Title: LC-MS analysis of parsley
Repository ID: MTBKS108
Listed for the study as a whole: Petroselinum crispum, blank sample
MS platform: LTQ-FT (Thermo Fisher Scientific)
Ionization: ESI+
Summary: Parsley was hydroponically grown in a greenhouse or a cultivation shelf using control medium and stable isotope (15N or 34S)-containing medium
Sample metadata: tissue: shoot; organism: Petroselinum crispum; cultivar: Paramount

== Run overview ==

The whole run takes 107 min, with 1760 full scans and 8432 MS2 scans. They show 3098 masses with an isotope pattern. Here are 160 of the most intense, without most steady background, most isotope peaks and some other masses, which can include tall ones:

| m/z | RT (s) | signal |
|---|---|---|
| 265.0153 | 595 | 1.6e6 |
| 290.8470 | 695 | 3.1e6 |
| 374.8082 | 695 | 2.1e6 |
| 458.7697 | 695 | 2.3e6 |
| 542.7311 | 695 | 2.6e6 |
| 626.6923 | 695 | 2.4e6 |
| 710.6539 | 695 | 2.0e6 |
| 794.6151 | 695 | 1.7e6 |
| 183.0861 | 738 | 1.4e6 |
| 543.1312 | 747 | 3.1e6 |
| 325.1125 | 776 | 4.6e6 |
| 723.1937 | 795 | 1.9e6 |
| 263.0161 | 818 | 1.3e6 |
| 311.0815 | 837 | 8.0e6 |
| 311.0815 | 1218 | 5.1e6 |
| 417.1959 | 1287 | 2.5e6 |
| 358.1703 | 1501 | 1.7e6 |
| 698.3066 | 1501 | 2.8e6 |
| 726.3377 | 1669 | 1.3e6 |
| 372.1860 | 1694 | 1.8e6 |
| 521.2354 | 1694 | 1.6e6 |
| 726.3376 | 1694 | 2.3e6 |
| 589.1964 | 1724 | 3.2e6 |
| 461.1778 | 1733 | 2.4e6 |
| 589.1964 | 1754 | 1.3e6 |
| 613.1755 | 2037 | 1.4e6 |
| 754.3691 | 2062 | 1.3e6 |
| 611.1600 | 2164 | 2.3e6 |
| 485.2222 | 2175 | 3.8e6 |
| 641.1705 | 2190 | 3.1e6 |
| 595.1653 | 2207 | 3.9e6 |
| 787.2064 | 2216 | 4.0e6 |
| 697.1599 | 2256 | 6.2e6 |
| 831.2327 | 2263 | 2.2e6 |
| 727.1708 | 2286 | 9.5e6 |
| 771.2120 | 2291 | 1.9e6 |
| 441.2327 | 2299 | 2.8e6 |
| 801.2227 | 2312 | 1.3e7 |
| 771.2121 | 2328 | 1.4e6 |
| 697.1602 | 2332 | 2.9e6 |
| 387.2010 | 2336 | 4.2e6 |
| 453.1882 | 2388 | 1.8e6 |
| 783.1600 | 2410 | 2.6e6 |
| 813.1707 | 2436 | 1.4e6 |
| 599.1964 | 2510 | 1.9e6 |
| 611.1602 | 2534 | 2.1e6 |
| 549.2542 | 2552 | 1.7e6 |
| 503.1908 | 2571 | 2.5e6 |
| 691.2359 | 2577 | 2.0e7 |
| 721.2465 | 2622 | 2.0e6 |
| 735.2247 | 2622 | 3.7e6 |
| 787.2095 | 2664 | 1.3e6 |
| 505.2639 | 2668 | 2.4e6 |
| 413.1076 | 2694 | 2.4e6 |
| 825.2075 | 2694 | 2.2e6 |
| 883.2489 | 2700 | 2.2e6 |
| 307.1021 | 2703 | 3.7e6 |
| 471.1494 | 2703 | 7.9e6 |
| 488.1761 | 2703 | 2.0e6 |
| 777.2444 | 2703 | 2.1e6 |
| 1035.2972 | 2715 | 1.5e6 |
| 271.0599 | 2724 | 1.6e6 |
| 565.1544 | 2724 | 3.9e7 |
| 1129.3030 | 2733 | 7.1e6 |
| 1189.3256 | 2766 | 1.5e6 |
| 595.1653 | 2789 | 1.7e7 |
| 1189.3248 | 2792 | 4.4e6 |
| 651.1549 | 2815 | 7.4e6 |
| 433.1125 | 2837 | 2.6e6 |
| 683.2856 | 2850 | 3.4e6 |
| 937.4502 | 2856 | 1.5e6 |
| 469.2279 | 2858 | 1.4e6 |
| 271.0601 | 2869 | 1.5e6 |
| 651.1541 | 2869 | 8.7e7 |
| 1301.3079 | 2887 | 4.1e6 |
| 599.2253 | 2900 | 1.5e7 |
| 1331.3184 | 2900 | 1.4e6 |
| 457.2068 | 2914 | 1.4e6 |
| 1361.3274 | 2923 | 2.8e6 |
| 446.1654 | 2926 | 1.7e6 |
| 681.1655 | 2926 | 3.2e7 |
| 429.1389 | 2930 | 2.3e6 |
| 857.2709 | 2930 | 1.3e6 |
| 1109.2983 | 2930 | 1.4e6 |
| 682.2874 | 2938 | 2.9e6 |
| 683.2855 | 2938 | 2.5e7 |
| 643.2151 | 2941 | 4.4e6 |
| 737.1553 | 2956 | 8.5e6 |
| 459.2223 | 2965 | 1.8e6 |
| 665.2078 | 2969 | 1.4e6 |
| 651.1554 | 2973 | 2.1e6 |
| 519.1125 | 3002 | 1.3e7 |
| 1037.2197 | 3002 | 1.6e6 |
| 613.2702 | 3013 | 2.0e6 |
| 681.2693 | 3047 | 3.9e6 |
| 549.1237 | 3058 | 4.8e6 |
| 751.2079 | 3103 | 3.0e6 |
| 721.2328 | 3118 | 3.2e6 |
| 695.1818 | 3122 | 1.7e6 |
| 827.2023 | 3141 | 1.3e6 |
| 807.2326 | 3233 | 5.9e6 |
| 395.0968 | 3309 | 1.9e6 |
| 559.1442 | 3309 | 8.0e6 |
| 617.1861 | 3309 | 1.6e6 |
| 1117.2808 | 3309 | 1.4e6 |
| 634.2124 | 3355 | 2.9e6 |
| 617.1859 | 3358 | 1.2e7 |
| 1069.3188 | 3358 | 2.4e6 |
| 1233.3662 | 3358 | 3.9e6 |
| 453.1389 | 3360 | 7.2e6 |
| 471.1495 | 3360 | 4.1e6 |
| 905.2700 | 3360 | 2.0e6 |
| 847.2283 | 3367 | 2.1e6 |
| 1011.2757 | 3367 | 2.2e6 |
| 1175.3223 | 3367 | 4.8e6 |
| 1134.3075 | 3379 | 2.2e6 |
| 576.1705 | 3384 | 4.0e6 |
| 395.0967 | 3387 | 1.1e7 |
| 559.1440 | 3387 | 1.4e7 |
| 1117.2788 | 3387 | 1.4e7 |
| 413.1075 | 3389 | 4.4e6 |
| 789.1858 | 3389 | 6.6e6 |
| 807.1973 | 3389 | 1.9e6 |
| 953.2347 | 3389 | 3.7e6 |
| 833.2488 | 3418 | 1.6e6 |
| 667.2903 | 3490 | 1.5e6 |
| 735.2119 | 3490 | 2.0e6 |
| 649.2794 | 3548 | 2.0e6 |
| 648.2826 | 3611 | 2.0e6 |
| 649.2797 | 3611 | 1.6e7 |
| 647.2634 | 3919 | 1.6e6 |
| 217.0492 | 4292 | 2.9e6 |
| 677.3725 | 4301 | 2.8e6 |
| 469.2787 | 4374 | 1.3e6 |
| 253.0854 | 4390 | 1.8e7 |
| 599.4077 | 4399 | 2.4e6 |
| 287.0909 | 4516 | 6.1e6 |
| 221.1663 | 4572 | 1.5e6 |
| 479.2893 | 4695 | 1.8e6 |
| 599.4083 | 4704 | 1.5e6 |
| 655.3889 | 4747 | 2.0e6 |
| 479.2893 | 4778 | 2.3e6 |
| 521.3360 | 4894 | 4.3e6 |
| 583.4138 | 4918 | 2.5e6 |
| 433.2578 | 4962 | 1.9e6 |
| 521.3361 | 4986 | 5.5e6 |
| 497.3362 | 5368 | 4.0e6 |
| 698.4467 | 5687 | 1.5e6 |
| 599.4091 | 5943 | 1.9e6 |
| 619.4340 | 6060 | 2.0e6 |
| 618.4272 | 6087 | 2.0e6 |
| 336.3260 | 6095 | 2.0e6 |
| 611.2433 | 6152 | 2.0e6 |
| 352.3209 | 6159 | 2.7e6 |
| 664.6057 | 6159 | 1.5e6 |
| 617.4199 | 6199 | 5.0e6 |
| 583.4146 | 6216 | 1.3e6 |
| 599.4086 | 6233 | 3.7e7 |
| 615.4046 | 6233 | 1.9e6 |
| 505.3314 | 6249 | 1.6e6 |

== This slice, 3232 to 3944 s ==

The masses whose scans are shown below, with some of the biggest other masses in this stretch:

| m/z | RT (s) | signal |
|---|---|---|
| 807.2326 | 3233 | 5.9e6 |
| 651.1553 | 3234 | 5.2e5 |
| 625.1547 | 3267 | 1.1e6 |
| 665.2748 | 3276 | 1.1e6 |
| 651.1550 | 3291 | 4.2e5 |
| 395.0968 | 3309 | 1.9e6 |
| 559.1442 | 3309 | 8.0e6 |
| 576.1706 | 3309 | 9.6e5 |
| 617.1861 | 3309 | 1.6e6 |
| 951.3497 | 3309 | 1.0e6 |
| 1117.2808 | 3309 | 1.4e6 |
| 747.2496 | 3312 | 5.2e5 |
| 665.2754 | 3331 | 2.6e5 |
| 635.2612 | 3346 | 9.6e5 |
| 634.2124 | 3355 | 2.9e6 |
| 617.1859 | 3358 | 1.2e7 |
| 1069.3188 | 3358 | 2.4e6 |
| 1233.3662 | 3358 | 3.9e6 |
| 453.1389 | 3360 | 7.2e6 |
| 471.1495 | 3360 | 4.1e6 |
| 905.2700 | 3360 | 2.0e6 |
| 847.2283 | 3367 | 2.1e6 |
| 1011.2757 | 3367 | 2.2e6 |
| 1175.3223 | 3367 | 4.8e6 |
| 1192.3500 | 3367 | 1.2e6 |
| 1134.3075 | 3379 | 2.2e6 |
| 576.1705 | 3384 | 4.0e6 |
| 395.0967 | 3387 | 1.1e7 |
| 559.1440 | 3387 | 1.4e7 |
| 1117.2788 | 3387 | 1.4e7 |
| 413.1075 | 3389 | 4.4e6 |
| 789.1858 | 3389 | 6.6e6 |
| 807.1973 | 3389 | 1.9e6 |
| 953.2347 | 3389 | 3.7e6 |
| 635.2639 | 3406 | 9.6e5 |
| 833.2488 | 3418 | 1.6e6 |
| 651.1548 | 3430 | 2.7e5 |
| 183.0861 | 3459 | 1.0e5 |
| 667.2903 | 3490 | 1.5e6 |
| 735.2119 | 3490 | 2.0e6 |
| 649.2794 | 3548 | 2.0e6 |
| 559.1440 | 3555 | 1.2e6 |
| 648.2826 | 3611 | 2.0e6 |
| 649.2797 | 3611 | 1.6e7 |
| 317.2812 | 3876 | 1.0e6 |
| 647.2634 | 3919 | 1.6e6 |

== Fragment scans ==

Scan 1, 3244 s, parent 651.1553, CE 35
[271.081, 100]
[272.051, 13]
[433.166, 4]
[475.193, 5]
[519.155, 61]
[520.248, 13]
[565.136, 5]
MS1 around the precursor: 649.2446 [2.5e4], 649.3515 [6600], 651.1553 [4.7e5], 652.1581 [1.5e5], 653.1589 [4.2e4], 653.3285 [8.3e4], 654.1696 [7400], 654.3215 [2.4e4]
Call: The ion is C29H31O17+. This scan alone may not settle the call. Estimated probability 0.98.
Assigned peaks: 271.081 C12H15O7+; 433.166 C26H25O6+

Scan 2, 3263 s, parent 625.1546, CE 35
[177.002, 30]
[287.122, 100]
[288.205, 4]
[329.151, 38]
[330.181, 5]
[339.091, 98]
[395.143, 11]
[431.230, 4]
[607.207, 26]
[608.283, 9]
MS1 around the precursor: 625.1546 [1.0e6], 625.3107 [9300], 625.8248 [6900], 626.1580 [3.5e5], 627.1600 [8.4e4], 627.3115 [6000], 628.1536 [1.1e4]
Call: Ion formula probably C31H29O14+. This scan alone may not settle the call.

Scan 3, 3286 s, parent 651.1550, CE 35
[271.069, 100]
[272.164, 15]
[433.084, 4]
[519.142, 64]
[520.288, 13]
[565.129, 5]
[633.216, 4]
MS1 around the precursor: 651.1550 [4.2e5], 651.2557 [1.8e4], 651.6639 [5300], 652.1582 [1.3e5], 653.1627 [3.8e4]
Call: The ion is C29H31O17+. This scan alone may not settle the call. Much of the strong signal is not assigned to this ion.

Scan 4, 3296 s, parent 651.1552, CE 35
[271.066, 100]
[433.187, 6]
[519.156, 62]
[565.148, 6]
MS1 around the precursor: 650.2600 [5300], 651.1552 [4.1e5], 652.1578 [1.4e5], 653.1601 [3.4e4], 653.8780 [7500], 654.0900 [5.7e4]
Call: The ion is C29H31O17+. This scan alone may not settle the call. Estimated probability 0.98.
Assigned peaks: 271.066 C8H15O10+

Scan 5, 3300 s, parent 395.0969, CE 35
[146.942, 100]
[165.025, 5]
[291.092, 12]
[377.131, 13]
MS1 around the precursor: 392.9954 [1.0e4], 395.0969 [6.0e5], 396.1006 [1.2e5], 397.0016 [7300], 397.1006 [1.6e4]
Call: Candidate ion formulas, none certain: C22H20ClN2OS+, score 0.09. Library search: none.

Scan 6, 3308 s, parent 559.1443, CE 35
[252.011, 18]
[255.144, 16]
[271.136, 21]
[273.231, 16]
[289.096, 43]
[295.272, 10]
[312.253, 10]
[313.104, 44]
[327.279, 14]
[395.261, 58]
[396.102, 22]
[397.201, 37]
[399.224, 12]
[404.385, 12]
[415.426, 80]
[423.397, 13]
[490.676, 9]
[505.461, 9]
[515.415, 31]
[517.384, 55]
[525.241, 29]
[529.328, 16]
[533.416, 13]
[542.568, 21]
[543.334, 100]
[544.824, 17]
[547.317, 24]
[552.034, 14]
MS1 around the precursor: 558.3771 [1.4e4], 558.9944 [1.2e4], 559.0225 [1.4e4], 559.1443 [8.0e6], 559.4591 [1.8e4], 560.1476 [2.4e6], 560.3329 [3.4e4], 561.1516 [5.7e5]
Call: Ion formula probably C27H27O13+. Much of the strong signal is not assigned to this ion.

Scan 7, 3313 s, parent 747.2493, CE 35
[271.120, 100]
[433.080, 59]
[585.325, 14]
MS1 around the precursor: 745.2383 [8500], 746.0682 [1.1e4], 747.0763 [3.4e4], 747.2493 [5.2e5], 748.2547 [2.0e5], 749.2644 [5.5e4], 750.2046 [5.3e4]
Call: Candidate ion formulas, none certain: C28H49N2O17P2+, score 0.18. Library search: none.

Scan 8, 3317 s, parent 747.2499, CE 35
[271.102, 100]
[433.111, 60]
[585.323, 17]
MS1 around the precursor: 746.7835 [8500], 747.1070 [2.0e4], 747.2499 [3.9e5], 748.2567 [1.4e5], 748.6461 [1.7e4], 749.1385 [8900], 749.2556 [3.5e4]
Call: Candidate ion formulas, none certain: C28H49N2O17P2+, score 0.22. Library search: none.

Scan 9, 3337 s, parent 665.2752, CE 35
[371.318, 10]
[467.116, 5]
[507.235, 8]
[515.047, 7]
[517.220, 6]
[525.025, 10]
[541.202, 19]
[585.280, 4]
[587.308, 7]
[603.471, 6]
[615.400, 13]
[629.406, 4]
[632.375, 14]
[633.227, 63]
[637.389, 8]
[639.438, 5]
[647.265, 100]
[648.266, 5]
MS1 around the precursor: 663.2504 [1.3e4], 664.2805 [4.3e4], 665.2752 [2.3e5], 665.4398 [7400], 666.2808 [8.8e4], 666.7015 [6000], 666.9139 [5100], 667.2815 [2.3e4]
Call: Losses from the precursor: H2O to 647.265. Candidate ion formulas, none certain: C28H45N2O16+, score 0.73. If C28H45N2O16+: assigned product ions: 647.265 C28H43N2O15+, 517.220 C26H33N2O9+, 507.235 C25H35N2O9+, 467.116 C16H23N2O14+. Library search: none.

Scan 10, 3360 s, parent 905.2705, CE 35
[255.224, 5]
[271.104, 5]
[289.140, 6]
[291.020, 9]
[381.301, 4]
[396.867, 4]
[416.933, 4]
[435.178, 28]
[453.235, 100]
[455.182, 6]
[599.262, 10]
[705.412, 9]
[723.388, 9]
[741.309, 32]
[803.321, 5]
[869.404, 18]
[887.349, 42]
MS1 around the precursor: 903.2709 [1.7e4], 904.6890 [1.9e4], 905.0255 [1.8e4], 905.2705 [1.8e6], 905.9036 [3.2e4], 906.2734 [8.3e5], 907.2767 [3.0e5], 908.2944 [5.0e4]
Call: Ion formula probably C42H49O22+. Estimated probability 0.57.
Assigned peaks: 453.235 C20H37O11+; 599.262 C36H39O8+

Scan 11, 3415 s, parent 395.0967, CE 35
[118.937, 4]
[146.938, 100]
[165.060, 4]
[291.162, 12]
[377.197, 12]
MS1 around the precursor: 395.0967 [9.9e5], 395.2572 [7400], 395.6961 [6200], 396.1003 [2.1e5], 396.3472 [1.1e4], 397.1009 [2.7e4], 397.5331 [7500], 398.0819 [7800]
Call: Formula: undetermined. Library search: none.

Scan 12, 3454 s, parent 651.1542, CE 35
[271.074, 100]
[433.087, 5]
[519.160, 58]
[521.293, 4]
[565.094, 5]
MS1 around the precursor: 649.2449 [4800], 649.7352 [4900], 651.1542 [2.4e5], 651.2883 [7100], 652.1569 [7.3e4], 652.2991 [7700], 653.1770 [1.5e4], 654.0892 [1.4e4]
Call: The ion is C29H31O17+. This scan alone may not settle the call.

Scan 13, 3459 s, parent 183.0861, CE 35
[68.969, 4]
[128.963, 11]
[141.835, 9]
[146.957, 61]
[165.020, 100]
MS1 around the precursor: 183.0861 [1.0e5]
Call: Ion formula probably C6H15O6+. Much of the strong signal is not assigned to this ion.

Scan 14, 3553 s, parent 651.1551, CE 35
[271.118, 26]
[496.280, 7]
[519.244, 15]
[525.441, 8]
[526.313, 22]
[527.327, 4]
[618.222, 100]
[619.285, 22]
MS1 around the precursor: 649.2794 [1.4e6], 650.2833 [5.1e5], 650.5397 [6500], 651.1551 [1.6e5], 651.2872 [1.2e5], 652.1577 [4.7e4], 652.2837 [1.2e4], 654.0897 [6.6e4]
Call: The ion is C29H31O17+. This scan alone may not settle the call. Much of the strong signal is not assigned to this ion.

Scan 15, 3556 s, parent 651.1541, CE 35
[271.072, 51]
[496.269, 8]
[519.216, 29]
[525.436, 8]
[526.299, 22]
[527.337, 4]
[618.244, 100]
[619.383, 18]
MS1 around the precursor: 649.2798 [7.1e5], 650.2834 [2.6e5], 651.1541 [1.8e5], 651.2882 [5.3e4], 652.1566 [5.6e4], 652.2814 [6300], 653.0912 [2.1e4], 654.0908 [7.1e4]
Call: The ion is C29H31O17+. This scan alone may not settle the call. Much of the strong signal is not assigned to this ion.

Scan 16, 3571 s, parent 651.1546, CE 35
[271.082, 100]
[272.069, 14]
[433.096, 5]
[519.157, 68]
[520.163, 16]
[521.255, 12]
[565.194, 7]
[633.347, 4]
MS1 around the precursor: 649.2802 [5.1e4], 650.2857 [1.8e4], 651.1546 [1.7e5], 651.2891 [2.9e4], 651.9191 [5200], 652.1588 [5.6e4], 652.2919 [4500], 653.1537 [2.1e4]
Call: The ion is C29H31O17+. This scan alone may not settle the call.

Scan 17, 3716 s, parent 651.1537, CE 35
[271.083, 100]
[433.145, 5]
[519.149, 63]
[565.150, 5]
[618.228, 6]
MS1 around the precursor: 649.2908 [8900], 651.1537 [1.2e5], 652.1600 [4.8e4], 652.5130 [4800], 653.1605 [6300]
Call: The ion is C29H31O17+. This scan alone may not settle the call.

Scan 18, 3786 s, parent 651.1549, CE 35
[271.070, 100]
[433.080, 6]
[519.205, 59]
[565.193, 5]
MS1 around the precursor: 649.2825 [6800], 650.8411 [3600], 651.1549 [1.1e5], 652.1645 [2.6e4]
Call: Candidate ion formulas, none certain: C37H26F3N2O4S+, score 0.27. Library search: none.

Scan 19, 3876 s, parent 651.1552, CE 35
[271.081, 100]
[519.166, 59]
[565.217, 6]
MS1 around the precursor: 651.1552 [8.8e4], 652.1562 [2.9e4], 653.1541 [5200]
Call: Candidate ion formulas, none certain: C21H37N2O17P2+, score 0.28. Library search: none.

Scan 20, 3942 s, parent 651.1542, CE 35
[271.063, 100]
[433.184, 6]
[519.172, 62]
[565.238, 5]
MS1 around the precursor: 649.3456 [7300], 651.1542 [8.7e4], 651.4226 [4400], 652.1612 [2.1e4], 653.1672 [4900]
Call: Candidate ion formulas, none certain: C23H32N4O16P+, score 0.19. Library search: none.

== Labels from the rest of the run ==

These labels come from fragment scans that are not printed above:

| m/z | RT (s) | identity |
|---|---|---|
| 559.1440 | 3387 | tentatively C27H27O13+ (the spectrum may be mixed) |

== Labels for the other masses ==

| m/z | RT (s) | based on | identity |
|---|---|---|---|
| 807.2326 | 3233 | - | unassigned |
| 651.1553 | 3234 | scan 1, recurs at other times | probably C29H31O17+ (perhaps background, or a peak's tail) |
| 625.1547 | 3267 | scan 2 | tentatively C31H29O14+ |
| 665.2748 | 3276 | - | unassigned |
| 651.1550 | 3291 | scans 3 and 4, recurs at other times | probably C29H31O17+ (the spectrum may be mixed) (perhaps background, or a peak's tail) |
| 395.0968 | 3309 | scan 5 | unassigned |
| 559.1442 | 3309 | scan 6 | tentatively C27H27O13+ (the spectrum may be mixed), which with 576.1706 and 1117.2808 fits [M+H]+ of C27H26O13 |
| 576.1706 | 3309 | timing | probably [M+NH4]+ of the molecule that gives 559.1442 (tentatively C27H26O13) |
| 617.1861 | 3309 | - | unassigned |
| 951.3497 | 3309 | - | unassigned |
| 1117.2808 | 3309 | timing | probably [2M+H]+ of the molecule that gives 559.1442 (tentatively C27H26O13) |
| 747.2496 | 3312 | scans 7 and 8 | unassigned |
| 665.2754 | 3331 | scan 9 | unassigned |
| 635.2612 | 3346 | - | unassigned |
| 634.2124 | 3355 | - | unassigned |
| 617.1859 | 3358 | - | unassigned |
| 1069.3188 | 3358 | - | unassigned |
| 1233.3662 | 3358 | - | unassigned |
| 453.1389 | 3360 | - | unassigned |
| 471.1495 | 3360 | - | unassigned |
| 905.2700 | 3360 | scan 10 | tentatively C42H49O22+ |
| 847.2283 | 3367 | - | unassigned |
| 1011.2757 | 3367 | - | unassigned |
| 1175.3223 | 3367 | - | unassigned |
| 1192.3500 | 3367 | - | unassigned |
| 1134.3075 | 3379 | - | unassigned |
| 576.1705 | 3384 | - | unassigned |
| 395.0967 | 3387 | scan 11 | unassigned |
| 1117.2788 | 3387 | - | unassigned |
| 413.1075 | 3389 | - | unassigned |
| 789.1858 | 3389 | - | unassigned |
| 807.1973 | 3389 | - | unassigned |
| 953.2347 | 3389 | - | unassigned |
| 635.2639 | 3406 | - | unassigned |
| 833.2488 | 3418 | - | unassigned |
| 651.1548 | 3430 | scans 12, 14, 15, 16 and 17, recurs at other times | probably C29H31O17+ (perhaps background, or a peak's tail) |
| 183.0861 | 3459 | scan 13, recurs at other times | tentatively C6H15O6+ (the spectrum may be mixed) (perhaps background, or a peak's tail) |
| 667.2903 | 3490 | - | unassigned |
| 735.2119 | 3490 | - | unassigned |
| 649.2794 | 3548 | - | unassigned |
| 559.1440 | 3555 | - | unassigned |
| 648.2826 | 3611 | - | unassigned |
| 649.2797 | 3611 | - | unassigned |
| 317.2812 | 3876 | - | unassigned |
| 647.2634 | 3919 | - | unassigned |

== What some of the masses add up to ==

- At 3309 s, 3 masses probably come from one molecule, C27H26O13: 559.1442 [M+H]+, 576.1706 [M+NH4]+ and 1117.2808 [2M+H]+.